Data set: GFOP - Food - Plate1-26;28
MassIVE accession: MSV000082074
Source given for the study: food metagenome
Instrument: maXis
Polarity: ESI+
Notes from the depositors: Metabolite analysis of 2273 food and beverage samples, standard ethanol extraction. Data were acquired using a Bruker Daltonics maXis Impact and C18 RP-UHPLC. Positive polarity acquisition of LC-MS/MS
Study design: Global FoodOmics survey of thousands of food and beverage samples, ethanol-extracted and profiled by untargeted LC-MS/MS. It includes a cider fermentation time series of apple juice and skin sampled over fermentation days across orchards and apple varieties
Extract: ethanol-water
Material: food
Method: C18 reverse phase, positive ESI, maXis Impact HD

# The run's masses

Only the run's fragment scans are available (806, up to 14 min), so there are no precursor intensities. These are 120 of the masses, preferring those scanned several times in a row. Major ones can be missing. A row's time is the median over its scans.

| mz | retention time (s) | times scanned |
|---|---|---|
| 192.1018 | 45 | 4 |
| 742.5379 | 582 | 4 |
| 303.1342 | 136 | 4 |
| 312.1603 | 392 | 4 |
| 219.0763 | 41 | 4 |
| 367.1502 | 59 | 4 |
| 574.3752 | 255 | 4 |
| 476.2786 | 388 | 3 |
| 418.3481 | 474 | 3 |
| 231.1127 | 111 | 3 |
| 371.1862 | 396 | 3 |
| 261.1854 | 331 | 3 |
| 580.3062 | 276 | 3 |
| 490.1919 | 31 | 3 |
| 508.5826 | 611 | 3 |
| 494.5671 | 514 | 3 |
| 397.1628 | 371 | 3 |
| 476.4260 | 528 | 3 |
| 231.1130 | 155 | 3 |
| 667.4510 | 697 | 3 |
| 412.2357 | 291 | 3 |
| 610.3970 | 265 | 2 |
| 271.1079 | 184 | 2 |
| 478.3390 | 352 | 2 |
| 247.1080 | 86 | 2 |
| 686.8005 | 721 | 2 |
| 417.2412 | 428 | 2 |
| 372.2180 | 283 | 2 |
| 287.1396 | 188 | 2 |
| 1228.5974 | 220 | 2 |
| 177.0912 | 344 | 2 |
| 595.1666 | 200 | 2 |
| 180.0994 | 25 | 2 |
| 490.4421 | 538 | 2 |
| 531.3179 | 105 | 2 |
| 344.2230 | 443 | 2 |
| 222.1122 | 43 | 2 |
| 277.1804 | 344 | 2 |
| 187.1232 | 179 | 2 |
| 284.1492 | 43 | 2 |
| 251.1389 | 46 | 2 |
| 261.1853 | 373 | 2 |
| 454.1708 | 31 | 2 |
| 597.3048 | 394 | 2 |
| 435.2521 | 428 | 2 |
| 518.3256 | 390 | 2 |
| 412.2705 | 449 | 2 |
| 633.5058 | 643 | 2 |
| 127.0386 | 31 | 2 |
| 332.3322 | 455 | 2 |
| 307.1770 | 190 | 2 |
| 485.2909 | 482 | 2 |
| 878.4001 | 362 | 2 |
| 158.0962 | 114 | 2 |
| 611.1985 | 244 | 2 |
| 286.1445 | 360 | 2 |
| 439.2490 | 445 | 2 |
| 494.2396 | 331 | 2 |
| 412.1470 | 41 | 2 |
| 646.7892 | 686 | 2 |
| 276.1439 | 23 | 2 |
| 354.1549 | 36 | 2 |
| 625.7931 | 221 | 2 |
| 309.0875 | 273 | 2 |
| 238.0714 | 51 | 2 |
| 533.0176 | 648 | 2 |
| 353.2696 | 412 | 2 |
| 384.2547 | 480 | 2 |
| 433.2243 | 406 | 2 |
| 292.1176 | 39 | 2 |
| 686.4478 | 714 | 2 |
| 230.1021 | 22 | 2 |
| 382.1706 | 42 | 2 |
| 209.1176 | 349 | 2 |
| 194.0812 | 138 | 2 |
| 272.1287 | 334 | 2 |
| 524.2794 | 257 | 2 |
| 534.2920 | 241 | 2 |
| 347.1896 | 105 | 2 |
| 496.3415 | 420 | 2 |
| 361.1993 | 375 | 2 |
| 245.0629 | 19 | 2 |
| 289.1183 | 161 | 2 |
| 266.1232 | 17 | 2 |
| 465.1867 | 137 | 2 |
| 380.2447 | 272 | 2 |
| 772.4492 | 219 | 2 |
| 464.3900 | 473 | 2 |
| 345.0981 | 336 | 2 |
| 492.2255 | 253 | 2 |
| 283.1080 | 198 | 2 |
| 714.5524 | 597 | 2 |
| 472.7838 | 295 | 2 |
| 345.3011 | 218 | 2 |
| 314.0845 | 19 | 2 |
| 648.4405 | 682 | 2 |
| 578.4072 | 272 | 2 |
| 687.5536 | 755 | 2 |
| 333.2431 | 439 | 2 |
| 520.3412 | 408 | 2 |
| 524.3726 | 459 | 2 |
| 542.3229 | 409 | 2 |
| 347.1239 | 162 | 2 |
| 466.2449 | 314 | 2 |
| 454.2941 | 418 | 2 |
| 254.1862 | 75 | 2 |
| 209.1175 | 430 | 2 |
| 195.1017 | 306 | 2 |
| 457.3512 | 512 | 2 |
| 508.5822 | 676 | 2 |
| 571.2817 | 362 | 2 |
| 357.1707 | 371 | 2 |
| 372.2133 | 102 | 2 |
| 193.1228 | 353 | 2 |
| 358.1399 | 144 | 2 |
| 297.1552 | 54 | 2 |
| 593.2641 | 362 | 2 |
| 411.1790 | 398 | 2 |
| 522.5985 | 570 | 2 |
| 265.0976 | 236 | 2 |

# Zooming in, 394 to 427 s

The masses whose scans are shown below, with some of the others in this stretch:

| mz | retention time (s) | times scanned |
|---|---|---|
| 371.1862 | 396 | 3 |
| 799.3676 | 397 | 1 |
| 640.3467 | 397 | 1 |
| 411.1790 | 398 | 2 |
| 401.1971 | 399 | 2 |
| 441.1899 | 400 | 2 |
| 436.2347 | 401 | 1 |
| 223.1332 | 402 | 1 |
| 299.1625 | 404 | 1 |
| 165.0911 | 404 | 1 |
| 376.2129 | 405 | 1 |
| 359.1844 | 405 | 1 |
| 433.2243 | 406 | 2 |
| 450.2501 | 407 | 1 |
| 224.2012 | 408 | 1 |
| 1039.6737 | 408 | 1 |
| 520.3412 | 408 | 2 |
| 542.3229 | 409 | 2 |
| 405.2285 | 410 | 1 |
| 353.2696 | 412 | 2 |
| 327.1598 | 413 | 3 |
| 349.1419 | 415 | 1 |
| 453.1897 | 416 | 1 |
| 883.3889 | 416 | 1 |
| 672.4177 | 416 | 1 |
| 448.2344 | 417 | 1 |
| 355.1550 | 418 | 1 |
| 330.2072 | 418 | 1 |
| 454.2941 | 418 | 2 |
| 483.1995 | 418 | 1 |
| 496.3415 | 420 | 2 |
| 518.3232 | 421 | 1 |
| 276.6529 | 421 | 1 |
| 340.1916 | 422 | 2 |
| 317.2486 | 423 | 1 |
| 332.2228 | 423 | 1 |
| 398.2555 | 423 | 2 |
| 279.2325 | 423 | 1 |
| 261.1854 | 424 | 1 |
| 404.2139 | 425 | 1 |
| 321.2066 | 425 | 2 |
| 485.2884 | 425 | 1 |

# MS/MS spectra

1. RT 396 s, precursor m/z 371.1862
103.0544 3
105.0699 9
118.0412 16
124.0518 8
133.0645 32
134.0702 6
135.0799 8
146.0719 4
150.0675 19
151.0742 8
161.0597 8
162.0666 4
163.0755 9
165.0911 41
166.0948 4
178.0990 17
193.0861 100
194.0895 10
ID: Tentatively C=CCc1cc(OC)c(OC(C)C(O)c2ccc(OC)c(OC)c2)c(OC)c1 (C22H28O6, [M+H-H2O]+).
Possible structures for C22H28O6 [M+H-H2O]+ (probability):
- C=CCc1cc(OC)c(OC(C)C(O)c2ccc(OC)c(OC)c2)c(OC)c1 (0.56)
- C=CCc1cc(OC)c(OC(C)C(OC)c2ccc(O)c(OC)c2)c(OC)c1 (0.11)
- other (0.33)
Peak assignments:
- m/z 105.0699 C8H9+
- m/z 118.0412 C8H6O+•
- m/z 133.0645 C9H9O+
- m/z 135.0799 C9H11O+
- m/z 150.0675 C9H10O2+•
- m/z 161.0597 C10H9O2+
- m/z 163.0755 C10H11O2+
- m/z 165.0911 C10H13O2+
- m/z 178.0990 C11H14O2+•
- m/z 193.0861 C11H13O3+

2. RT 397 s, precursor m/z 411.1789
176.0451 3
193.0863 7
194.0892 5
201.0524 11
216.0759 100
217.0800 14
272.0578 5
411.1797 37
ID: Likely formula C22H28O6 ([M+Na]+, ion C22H28NaO6+).
Peak assignments:
- m/z 193.0863 C11H13O3+
- m/z 201.0524 C10H10NaO3+
- m/z 216.0759 C11H13NaO3+•
- m/z 411.1797 C22H28NaO6+ precursor

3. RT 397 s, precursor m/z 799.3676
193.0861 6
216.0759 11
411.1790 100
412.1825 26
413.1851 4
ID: Elutes with scan 1, and together they fit one molecule, C22H28O6, as [M+H-H2O]+ there and [2M+Na]+ here. That would make the ion C44H56NaO12+.
Peak assignments:
- m/z 193.0861 C11H13O3+
- m/z 216.0759 C11H13NaO3+•

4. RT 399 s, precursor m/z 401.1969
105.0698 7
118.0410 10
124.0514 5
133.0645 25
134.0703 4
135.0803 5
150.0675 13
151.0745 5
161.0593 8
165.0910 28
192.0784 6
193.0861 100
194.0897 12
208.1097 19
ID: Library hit: 2-(4-Allyl-2,6-dimethoxyphenoxy)-1-(3,4,5-trimethoxyphenyl)-1-propanol; C23H30O7; [M+H-H2O]+; C=CCc1cc(OC)c(OC(C)C(O)c2cc(OC)c(OC)c(OC)c2)c(OC)c1.
Peak assignments:
- m/z 105.0698 C8H9+
- m/z 133.0645 C9H9O+
- m/z 135.0803 C9H11O+
- m/z 150.0675 C9H10O2+•
- m/z 151.0745 C9H11O2+
- m/z 161.0593 C10H9O2+
- m/z 165.0910 C10H13O2+
- m/z 193.0861 C11H13O3+ (*Oc1c(OC)cc(CC=C)cc1OC)
- m/z 208.1097 C12H16O3+•

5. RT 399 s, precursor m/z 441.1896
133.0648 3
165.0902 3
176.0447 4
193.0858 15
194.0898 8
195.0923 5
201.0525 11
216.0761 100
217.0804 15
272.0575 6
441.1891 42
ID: C23H30O7, [M+Na]+: 2-(4-Allyl-2,6-dimethoxyphenoxy)-1-(3,4,5-trimethoxyphenyl)-1-propanol or an isomer (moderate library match). C=CCc1cc(OC)c(OC(C)C(O)c2cc(OC)c(OC)c(OC)c2)c(OC)c1.
Peak assignments:
- m/z 201.0525 C10H10NaO3+
- m/z 216.0761 C11H13NaO3+•
- m/z 441.1891 C23H30NaO7+ precursor

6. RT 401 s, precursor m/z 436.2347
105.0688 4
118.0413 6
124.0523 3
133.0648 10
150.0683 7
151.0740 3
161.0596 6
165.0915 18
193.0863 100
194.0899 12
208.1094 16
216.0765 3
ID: Comes out with scan 4, and the two masses fit one molecule, C23H30O7, as [M+H-H2O]+ there and [M+NH4]+ here. So this ion is probably C23H34NO7+.
Possible structures for C23H30O7 [M+NH4]+ (probability):
- C=CCc1cc(OC)c(OC(C)C(O)c2cc(OC)c(OC)c(OC)c2)c(OC)c1 (0.25)
- C=CCc1cc(OC)c(OC(C)C(OC)c2cc(OC)c(O)c(OC)c2)c(OC)c1 (in silico) (0.09)
- other (0.66)
Peak assignments:
- m/z 133.0648 C9H9O+
- m/z 161.0596 C10H9O2+
- m/z 165.0915 C10H13O2+
- m/z 193.0863 C11H13O3+
- m/z 208.1094 C12H16O3+•

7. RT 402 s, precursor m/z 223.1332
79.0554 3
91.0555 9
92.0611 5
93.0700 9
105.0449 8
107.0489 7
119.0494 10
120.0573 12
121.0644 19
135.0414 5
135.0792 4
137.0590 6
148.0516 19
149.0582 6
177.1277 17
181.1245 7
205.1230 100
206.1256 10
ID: Likely formula C13H18O3 ([M+H]+, ion C13H19O3+).
Possible structures for C13H18O3 [M+H]+ (probability):
- 1-(2,6-dihydroxy-4-pentylphenyl)ethanone, CCCCCc1cc(O)c(C(C)=O)c(O)c1 (0.08)
- 2-hydroxy-3-methyl-5-(3-methylbutyl)benzoic acid, Cc1cc(CCC(C)C)cc(C(=O)O)c1O (0.04)
- 1-(2,4-dihydroxy-3-pentylphenyl)ethanone, CCCCCc1c(O)ccc(C(C)=O)c1O (0.03)
- other (0.85)
Peak assignments:
- m/z 93.0700 C7H9+
- m/z 107.0489 C7H7O+
- m/z 119.0494 C8H7O+
- m/z 120.0573 C8H8O+•
- m/z 121.0644 C8H9O+
- m/z 137.0590 C8H9O2+ (C5H10O lost)
- m/z 148.0516 C9H8O2+•
- m/z 177.1277 C12H17O+ (CH2O2 lost)
- m/z 205.1230 C13H17O2+ (H2O lost)

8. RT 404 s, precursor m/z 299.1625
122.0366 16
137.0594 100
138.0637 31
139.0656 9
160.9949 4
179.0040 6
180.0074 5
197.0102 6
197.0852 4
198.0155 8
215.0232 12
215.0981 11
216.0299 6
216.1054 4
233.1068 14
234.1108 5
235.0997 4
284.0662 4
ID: Ion formula C17H24NaO3+; adduct and structure open. Another ion of the same compound would help confirm this.
Peak assignments:
- m/z 122.0366 C7H6O2+•
- m/z 137.0594 C8H9O2+

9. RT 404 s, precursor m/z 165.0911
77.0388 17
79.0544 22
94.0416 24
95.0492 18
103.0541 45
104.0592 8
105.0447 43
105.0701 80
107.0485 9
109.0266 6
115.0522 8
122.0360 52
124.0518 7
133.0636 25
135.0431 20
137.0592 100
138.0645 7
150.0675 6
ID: Tentatively Isoeugenol, CC=Cc1ccc(O)c(OC)c1 or a related isomer (C10H12O2, [M+H]+). Likely class: Phenols.
Possible structures for C10H12O2 [M+H]+ (probability):
- Isoeugenol, CC=Cc1ccc(O)c(OC)c1 (0.34)
- 2-methoxy-5-[(E)-prop-1-enyl]phenol, CC=Cc1ccc(OC)c(O)c1 (0.07)
- other (0.59)
Peak assignments:
- m/z 77.0388 C6H5+ (C4H8O2 lost)
- m/z 79.0544 C6H7+ (C4H6O2 lost)
- m/z 94.0416 C6H6O+•
- m/z 95.0492 C6H7O+ (C4H6O lost)
- m/z 103.0541 C8H7+ (C2H6O2 lost)
- m/z 105.0701 C8H9+ (C2H4O2 lost)
- m/z 122.0360 C7H6O2+•
- m/z 135.0431 C8H7O2+ (C2H6 lost)
- m/z 137.0592 C8H9O2+ (C2H4 lost)

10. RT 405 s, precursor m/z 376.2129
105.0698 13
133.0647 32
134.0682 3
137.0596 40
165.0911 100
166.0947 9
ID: Tentatively C=CCc1cc(OC)c(OC(C)Cc2ccc(O)c(OC)c2)c(OC)c1 (C21H26O5, [M+NH4]+).
Possible structures for C21H26O5 [M+NH4]+ (probability):
- C=CCc1cc(OC)c(OC(C)Cc2ccc(O)c(OC)c2)c(OC)c1 (0.65)
- other (0.35)
Peak assignments:
- m/z 105.0698 C8H9+
- m/z 133.0647 C9H9O+
- m/z 137.0596 C8H9O2+
- m/z 165.0911 C10H13O2+

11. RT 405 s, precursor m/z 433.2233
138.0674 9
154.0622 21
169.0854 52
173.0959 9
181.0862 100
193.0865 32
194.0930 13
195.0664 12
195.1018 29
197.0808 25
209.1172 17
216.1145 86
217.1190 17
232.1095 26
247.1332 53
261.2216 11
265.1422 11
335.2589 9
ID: 3,4-dimethyl-2,5-bis(3,4,5-trimethoxyphenyl)oxolane, C24H32O7, [M+H]+, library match (level 2). SMILES COc1cc(C2OC(c3cc(OC)c(OC)c(OC)c3)C(C)C2C)cc(OC)c1OC. Belongs to Lignans, neolignans and related compounds > Furanoid lignans.
Peak assignments:
- m/z 154.0622 C8H10O3+•
- m/z 169.0854 C9H13O3+ (*c1cc(OC)c(OC)c(OC)c1)
- m/z 173.0959 C12H13O+
- m/z 181.0862 C10H13O3+
- m/z 193.0865 C11H13O3+
- m/z 194.0930 C11H14O3+•
- m/z 195.1018 C11H15O3+
- m/z 197.0808 C10H13O4+
- m/z 209.1172 C12H17O3+
- m/z 216.1145 C14H16O2+•
- m/z 232.1095 C14H16O3+•
- m/z 247.1332 C15H19O3+

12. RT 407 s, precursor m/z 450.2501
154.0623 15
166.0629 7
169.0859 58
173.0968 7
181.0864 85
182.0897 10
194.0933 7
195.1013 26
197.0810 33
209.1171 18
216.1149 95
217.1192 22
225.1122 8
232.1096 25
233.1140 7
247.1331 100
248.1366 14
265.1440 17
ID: Comes out with scan 11, and the two masses fit one molecule, C24H32O7, as [M+H]+ there and [M+NH4]+ here. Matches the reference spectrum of 3,4-dimethyl-2,5-bis(3,4,5-trimethoxyphenyl)oxolane. Formula C24H32O7, ion [M+NH4]+, structure COc1cc(C2OC(c3cc(OC)c(OC)c(OC)c3)C(C)C2C)cc(OC)c1OC.
Peak assignments:
- m/z 154.0623 C8H10O3+•
- m/z 169.0859 C9H13O3+ (*c1cc(OC)c(OC)c(OC)c1)
- m/z 173.0968 C12H13O+
- m/z 181.0864 C10H13O3+
- m/z 195.1013 C11H15O3+
- m/z 197.0810 C10H13O4+
- m/z 209.1171 C12H17O3+
- m/z 216.1149 C14H16O2+•
- m/z 225.1122 C12H17O4+
- m/z 232.1096 C14H16O3+•
- m/z 247.1331 C15H19O3+
- m/z 265.1440 C15H21O4+ (*C1OC(c2cc(OC)c(OC)c(OC)c2)C(C)C1C)

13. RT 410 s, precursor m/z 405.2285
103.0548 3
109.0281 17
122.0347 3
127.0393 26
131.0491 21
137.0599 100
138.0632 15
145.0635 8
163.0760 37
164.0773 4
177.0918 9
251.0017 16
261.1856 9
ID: Likely formula C23H32O6 ([M+H]+, ion C23H33O6+).
Peak assignments:
- m/z 109.0281 C6H5O2+
- m/z 127.0393 C6H7O3+
- m/z 131.0491 C9H7O+
- m/z 137.0599 C8H9O2+
- m/z 163.0760 C10H11O2+
- m/z 177.0918 C11H13O2+
- m/z 261.1856 C17H25O2+

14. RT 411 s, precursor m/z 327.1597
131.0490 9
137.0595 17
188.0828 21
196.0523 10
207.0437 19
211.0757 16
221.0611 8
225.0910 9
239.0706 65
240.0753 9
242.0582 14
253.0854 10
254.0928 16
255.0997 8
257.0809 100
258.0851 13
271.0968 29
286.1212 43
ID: Likely formula C20H22O4 ([M+H]+, ion C20H23O4+).
Possible structures for C20H22O4 [M+H]+ (probability):
- Dehydrodieugenol, C=CCc1cc(OC)c(O)c(-c2cc(CC=C)cc(OC)c2O)c1 (0.25)
- C=CCc1cc(-c2cccc(OC)c2O)c(O)c(OC)c1CC=C (0.10)
- C=CCc1cc(OC)c(O)cc1-c1cc(O)c(OC)cc1CC=C (0.10)
- CC=Cc1cc(OC)c2c(c1)C(C)C(c1ccc(O)c(OC)c1)O2 (0.06)
- C=CCc1cc(O)c(O)c(-c2cc(CC=C)cc(OC)c2OC)c1 (0.04)
- other (0.45)
Peak assignments:
- m/z 131.0490 C9H7O+
- m/z 137.0595 C8H9O2+
- m/z 188.0828 C12H12O2+•
- m/z 211.0757 C14H11O2+
- m/z 225.0910 C15H13O2+
- m/z 239.0706 C15H11O3+ (C5H12O lost)
- m/z 242.0582 C14H10O4+•
- m/z 253.0854 C16H13O3+ (C4H10O lost)
- m/z 254.0928 C16H14O3+•
- m/z 257.0809 C15H13O4+ (C5H10 lost)
- m/z 271.0968 C16H15O4+ (C4H8 lost)

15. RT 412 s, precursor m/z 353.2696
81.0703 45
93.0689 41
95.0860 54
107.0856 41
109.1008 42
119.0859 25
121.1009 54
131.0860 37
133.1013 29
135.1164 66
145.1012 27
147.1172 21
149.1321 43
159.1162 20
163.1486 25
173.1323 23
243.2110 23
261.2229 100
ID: Ion formula C21H37O4+; adduct and structure open. Likely class: Fatty Acyls.
Peak assignments:
- m/z 81.0703 C6H9+
- m/z 93.0689 C7H9+
- m/z 95.0860 C7H11+
- m/z 107.0856 C8H11+
- m/z 109.1008 C8H13+
- m/z 119.0859 C9H11+
- m/z 121.1009 C9H13+
- m/z 131.0860 C10H11+
- m/z 133.1013 C10H13+
- m/z 135.1164 C10H15+
- m/z 145.1012 C11H13+
- m/z 147.1172 C11H15+
- m/z 149.1321 C11H17+
- m/z 159.1162 C12H15+
- m/z 163.1486 C12H19+
- m/z 173.1323 C13H17+
- m/z 243.2110 C18H27+

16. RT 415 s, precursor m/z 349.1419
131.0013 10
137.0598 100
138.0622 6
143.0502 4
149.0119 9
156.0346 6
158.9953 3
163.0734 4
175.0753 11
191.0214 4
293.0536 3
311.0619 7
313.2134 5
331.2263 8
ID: Comes out with scan 14, and the two masses fit one molecule, C20H22O4, as [M+H]+ there and [M+Na]+ here. The ion is then C20H22NaO4+.
Peak assignments:
- m/z 137.0598 C8H9O2+
- m/z 175.0753 C11H11O2+

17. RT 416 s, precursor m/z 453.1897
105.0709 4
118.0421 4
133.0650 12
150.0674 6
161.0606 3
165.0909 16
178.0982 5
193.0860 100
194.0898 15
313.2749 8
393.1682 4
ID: Tentative: 2-(4-Allyl-2,6-dimethoxyphenoxy)-1-(3,4-dimethoxyphenyl)propyl acetate (C24H30O7, [M+Na]+), COc1cc(CC=C)cc(OC)c1OC(C)C(OC(C)=O)c1ccc(OC)c(OC)c1, or a close isomer. (Benzene and substituted derivatives).
Peak assignments:
- m/z 133.0650 C9H9O+
- m/z 161.0606 C10H9O2+
- m/z 165.0909 C10H13O2+
- m/z 193.0860 C11H13O3+
- m/z 393.1682 C22H26NaO5+ (C2H4O2 lost)

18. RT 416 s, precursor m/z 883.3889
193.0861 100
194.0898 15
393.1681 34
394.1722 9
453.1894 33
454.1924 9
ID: Appears at about the same time as scan 17, and together they fit one molecule, C24H30O7, as [M+Na]+ there and [2M+Na]+ here. The ion is then C48H60NaO14+.
Peak assignments:
- m/z 193.0861 C11H13O3+

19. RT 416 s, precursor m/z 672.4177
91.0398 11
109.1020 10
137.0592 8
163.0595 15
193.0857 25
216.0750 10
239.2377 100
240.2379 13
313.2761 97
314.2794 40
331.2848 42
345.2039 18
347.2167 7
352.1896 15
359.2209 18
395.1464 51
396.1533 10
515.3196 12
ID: Best ion formula, uncertain: C31H62NO14+. Likely class: Glycerolipids.
Peak assignments:
- m/z 91.0398 C3H7O3+
- m/z 109.1020 C8H13+
- m/z 137.0592 C8H9O2+
- m/z 163.0595 C6H11O5+
- m/z 193.0857 C11H13O3+
- m/z 239.2377 C16H31O+
- m/z 313.2761 C22H35N+•
- m/z 331.2848 C19H39O4+
- m/z 352.1896 C22H26NO3+
- m/z 359.2209 C22H31O4+

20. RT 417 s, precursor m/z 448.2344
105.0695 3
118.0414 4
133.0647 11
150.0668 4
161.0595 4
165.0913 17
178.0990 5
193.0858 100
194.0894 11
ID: Elutes with scan 17, and together they fit one molecule, C24H30O7, as [M+Na]+ there and [M+NH4]+ here. Level 2: 2-(4-Allyl-2,6-dimethoxyphenoxy)-1-(3,4-dimethoxyphenyl)propyl acetate | C24H30O7 | [M+NH4]+ | C=CCc1cc(OC)c(OC(C)C(OC(C)=O)c2ccc(OC)c(OC)c2)c(OC)c1.
Peak assignments:
- m/z 105.0695 C8H9+
- m/z 133.0647 C9H9O+
- m/z 161.0595 C10H9O2+
- m/z 165.0913 C10H13O2+
- m/z 193.0858 C11H13O3+ (*Oc1c(OC)cc(CC=C)cc1OC)

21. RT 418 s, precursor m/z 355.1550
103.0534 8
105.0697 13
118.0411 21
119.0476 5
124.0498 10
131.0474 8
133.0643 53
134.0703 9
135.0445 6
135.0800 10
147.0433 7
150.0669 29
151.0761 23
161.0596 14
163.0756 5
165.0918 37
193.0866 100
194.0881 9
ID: Ion formula C21H23O5+; adduct and structure open.
Possible structures for C21H24O6 [M+H-H2O]+ (probability):
- C=CCc1cc(OC)c(OC(C)C(O)c2ccc3c(c2)OCO3)c(OC)c1 (0.39)
- other (0.61)
Peak assignments:
- m/z 103.0534 C8H7+
- m/z 105.0697 C8H9+
- m/z 118.0411 C8H6O+•
- m/z 133.0643 C9H9O+
- m/z 135.0445 C8H7O2+
- m/z 135.0800 C9H11O+
- m/z 147.0433 C9H7O2+
- m/z 150.0669 C9H10O2+•
- m/z 151.0761 C9H11O2+
- m/z 161.0596 C10H9O2+
- m/z 163.0756 C10H11O2+
- m/z 165.0918 C10H13O2+
- m/z 193.0866 C11H13O3+

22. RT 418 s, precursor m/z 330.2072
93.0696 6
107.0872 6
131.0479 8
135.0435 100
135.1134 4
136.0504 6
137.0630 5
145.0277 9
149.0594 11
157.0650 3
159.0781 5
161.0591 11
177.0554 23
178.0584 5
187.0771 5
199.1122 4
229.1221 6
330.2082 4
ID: Ion formula C20H28NO3+; adduct and structure open. Likely class: Benzodioxoles.
Peak assignments:
- m/z 93.0696 C7H9+
- m/z 135.0435 C8H7O2+
- m/z 145.0277 C9H5O2+
- m/z 149.0594 C9H9O2+
- m/z 161.0591 C10H9O2+
- m/z 177.0554 C10H9O3+
- m/z 199.1122 C14H15O+
- m/z 229.1221 C15H17O2+
- m/z 330.2082 C20H28NO3+ precursor

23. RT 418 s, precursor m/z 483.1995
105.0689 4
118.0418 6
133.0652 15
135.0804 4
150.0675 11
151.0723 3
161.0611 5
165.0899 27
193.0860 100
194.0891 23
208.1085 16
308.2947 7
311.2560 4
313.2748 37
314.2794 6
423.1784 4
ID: Best ion formula, uncertain: C25H32NaO8+. This spectrum alone may not be enough to confirm it.
Possible structures for C25H32O8 [M+Na]+ (probability):
- C=CCc1cc(OC)c(OC(C)C(OC(C)=O)c2cc(OC)c(OC)c(OC)c2)c(OC)c1 (0.36)
- other (0.64)
Peak assignments:
- m/z 105.0689 C8H9+
- m/z 133.0652 C9H9O+
- m/z 150.0675 C9H10O2+•
- m/z 193.0860 C11H13O3+
- m/z 208.1085 C12H16O3+•
- m/z 423.1784 C23H28NaO6+ (C2H4O2 lost)

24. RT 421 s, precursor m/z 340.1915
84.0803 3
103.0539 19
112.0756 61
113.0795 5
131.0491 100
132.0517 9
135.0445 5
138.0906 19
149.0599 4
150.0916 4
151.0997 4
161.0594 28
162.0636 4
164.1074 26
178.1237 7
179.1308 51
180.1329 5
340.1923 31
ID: Ion formula C21H26NO3+; adduct and structure open. Likely class: Benzodioxoles.
Peak assignments:
- m/z 103.0539 C8H7+
- m/z 112.0756 C6H10NO+
- m/z 131.0491 C9H7O+
- m/z 135.0445 C8H7O2+
- m/z 138.0906 C8H12NO+
- m/z 161.0594 C10H9O2+
- m/z 164.1074 C10H14NO+
- m/z 179.1308 C11H17NO+•
- m/z 340.1923 C21H26NO3+ precursor

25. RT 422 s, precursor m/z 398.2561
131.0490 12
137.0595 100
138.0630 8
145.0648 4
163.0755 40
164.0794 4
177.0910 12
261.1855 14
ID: Tentatively Diacetoxy-6-gingerdiol, CCCCCC(CC(CCc1ccc(O)c(OC)c1)OC(C)=O)OC(C)=O or a related isomer (C21H32O6, [M+NH4]+).
Peak assignments:
- m/z 131.0490 C9H7O+
- m/z 137.0595 C8H9O2+
- m/z 145.0648 C10H9O+
- m/z 163.0755 C10H11O2+
- m/z 177.0910 C11H13O2+
- m/z 261.1855 C17H25O2+

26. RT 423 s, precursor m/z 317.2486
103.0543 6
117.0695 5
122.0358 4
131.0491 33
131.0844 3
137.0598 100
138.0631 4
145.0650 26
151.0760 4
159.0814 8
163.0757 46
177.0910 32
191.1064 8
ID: Ion formula C21H33O2+; adduct and structure open.
Possible structures (probability):
- CCCCCCCCCC=CC(O)CCc1ccc(O)c(OC)c1 as [M+H-H2O]+ (in silico) (0.06)
- 1-(4-hydroxy-3-methoxyphenyl)tetradecane-3,5-diol, CCCCCCCCCC(O)CC(O)CCc1ccc(O)c(OC)c1 as [M+H-2H2O]+ (0.05)
- other (0.89)
Peak assignments:
- m/z 103.0543 C8H7+
- m/z 117.0695 C9H9+
- m/z 131.0491 C9H7O+
- m/z 137.0598 C8H9O2+
- m/z 145.0650 C10H9O+
- m/z 151.0760 C9H11O2+
- m/z 159.0814 C11H11O+
- m/z 163.0757 C10H11O2+
- m/z 177.0910 C11H13O2+
- m/z 191.1064 C12H15O2+

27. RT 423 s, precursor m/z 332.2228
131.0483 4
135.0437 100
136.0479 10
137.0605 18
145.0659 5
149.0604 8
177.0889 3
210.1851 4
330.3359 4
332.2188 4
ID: Best ion formula, uncertain: C20H30NO3+. Likely class: Benzodioxoles.
Peak assignments:
- m/z 131.0483 C9H7O+
- m/z 135.0437 C8H7O2+
- m/z 137.0605 C8H9O2+
- m/z 149.0604 C9H9O2+
- m/z 210.1851 C13H24NO+
- m/z 332.2188 C20H30NO3+ precursor

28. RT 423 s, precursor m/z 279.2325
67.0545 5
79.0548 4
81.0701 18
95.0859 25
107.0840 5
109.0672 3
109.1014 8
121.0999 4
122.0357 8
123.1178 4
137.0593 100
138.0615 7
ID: Ion formula C18H31O2+; adduct and structure open. Likely class: Fatty Acyls.
Peak assignments:
- m/z 67.0545 C5H7+
- m/z 81.0701 C6H9+
- m/z 95.0859 C7H11+
- m/z 109.1014 C8H13+
- m/z 137.0593 C8H9O2+

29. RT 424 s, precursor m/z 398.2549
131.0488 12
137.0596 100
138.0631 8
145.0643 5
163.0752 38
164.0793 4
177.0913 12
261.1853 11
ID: Tentatively Diacetoxy-6-gingerdiol, CCCCCC(CC(CCc1ccc(O)c(OC)c1)OC(C)=O)OC(C)=O or a related isomer (C21H32O6, [M+NH4]+).
Peak assignments:
- m/z 131.0488 C9H7O+
- m/z 137.0596 C8H9O2+
- m/z 145.0643 C10H9O+
- m/z 163.0752 C10H11O2+
- m/z 177.0913 C11H13O2+
- m/z 261.1853 C17H25O2+

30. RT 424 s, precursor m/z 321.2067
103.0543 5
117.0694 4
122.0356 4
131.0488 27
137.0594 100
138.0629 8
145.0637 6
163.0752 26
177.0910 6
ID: Ion formula C19H29O4+; adduct and structure open.
Peak assignments:
- m/z 103.0543 C8H7+
- m/z 117.0694 C9H9+
- m/z 131.0488 C9H7O+
- m/z 137.0594 C8H9O2+
- m/z 163.0752 C10H11O2+
- m/z 177.0910 C11H13O2+

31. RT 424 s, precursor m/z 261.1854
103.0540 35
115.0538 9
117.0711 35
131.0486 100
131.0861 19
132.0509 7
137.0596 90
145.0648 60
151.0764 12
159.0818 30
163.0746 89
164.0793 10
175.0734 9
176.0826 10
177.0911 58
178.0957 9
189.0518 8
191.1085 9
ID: Tentatively Paradol, CCCCCCCC(=O)CCc1ccc(O)c(OC)c1 or a related isomer (C17H26O3, [M+H-H2O]+). Likely class: Phenols.
Possible structures for C17H26O3 [M+H-H2O]+ (probability):
- Paradol, CCCCCCCC(=O)CCc1ccc(O)c(OC)c1 (0.39)
- other (0.61)
Peak assignments:
- m/z 103.0540 C8H7+
- m/z 115.0538 C9H7+
- m/z 131.0486 C9H7O+
- m/z 131.0861 C10H11+
- m/z 137.0596 C8H9O2+
- m/z 145.0648 C10H9O+
- m/z 151.0764 C9H11O2+
- m/z 163.0746 C10H11O2+ (C7H14 lost)
- m/z 177.0911 C11H13O2+ (C6H12 lost)

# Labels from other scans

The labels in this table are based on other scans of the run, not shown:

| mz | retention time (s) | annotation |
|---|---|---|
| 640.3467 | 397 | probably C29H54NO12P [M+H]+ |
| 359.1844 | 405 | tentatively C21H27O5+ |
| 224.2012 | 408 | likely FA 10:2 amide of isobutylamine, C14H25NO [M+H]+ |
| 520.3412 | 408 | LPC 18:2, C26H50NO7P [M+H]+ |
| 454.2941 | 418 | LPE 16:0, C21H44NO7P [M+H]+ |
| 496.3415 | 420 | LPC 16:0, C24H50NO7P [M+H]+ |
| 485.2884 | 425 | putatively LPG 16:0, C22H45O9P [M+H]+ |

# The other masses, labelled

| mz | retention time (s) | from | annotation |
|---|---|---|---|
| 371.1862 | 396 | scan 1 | tentatively C=CCc1cc(OC)c(OC(C)C(O)c2ccc(OC)c(OC)c2)c(OC)c1, C22H28O6 [M+H-H2O]+ |
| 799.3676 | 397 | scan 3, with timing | probably [2M+Na]+ of the molecule that gives 371.1862 (C22H28O6) |
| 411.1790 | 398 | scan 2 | probably C22H28O6 [M+Na]+ |
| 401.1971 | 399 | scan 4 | putatively 2-(4-Allyl-2,6-dimethoxyphenoxy)-1-(3,4,5-trimethoxyphenyl)-1-propanol, C23H30O7 [M+H-H2O]+ |
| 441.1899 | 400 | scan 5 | tentatively 2-(4-Allyl-2,6-dimethoxyphenoxy)-1-(3,4,5-trimethoxyphenyl)-1-propanol or an isomer, C23H30O7 [M+Na]+ |
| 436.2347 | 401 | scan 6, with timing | probably [M+NH4]+ of the molecule that gives 401.1971 (C23H30O7) |
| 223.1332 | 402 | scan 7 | probably C13H18O3 [M+H]+ |
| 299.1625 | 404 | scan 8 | probably C17H24NaO3+ |
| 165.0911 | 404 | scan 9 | tentatively Isoeugenol or an isomer, C10H12O2 [M+H]+ |
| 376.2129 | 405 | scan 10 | tentatively C=CCc1cc(OC)c(OC(C)Cc2ccc(O)c(OC)c2)c(OC)c1, C21H26O5 [M+NH4]+ |
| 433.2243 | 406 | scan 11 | putatively 3,4-dimethyl-2,5-bis(3,4,5-trimethoxyphenyl)oxolane, C24H32O7 [M+H]+ |
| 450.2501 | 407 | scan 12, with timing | probably [M+NH4]+ of the molecule that gives 433.2243 (C24H32O7) |
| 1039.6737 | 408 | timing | probably [2M+H]+ of the molecule that gives 520.3412 (LPC 18:2) |
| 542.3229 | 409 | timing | probably [M+Na]+ of the molecule that gives 520.3412 (LPC 18:2) |
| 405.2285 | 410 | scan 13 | probably C23H32O6 [M+H]+ |
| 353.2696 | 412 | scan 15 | C21H37O4+ |
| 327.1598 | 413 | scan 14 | probably C20H22O4 [M+H]+ |
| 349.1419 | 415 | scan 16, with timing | probably [M+Na]+ of the molecule that gives 327.1598 (C20H22O4) |
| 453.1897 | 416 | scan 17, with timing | probably [M+Na]+ of the molecule that gives 448.2344 (C24H30O7) |
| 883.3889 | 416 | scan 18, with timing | probably [2M+Na]+ of the molecule that gives 448.2344 (C24H30O7) |
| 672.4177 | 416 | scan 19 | tentatively C31H62NO14+ |
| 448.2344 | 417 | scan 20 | putatively 2-(4-Allyl-2,6-dimethoxyphenoxy)-1-(3,4-dimethoxyphenyl)propyl acetate, C24H30O7 [M+NH4]+ |
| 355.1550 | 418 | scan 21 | C21H23O5+ |
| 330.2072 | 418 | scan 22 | C20H28NO3+ |
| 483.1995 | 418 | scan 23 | tentatively C25H32NaO8+ |
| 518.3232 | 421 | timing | probably [M+Na]+ of the molecule that gives 496.3415 (LPC 16:0) |
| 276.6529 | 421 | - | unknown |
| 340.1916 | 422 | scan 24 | C21H26NO3+ |
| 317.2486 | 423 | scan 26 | C21H33O2+ |
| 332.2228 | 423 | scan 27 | tentatively C20H30NO3+ |
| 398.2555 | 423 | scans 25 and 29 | tentatively Diacetoxy-6-gingerdiol or an isomer, C21H32O6 [M+NH4]+ |
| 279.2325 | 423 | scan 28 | C18H31O2+ |
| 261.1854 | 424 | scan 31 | tentatively Paradol or an isomer, C17H26O3 [M+H-H2O]+ |
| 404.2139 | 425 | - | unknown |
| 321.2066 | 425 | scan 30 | C19H29O4+ |

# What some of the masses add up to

- At 396 s, 2 masses probably come from one molecule, tentatively C=CCc1cc(OC)c(OC(C)C(O)c2ccc(OC)c(OC)c2)c(OC)c1 (C22H28O6): 371.1862 [M+H-H2O]+ and 799.3676 [2M+Na]+.
- At 399 s, 2 masses probably come from one molecule, putatively 2-(4-Allyl-2,6-dimethoxyphenoxy)-1-(3,4,5-trimethoxyphenyl)-1-propanol (C23H30O7): 401.1971 [M+H-H2O]+ and 436.2347 [M+NH4]+.
- At 406 s, 2 masses probably come from one molecule, putatively 3,4-dimethyl-2,5-bis(3,4,5-trimethoxyphenyl)oxolane (C24H32O7): 433.2243 [M+H]+ and 450.2501 [M+NH4]+.
- At 408 s, 3 masses probably come from one molecule, LPC 18:2 (C26H50NO7P): 520.3412 [M+H]+, 542.3229 [M+Na]+ and 1039.6737 [2M+H]+.
- At 413 s, 2 masses probably come from one molecule, C20H22O4: 327.1598 [M+H]+ and 349.1419 [M+Na]+.
- At 417 s, 3 masses probably come from one molecule, putatively 2-(4-Allyl-2,6-dimethoxyphenoxy)-1-(3,4-dimethoxyphenyl)propyl acetate (C24H30O7): 448.2344 [M+NH4]+, 453.1897 [M+Na]+ and 883.3889 [2M+Na]+.
- At 420 s, 2 masses probably come from one molecule, LPC 16:0 (C24H50NO7P): 496.3415 [M+H]+ and 518.3232 [M+Na]+.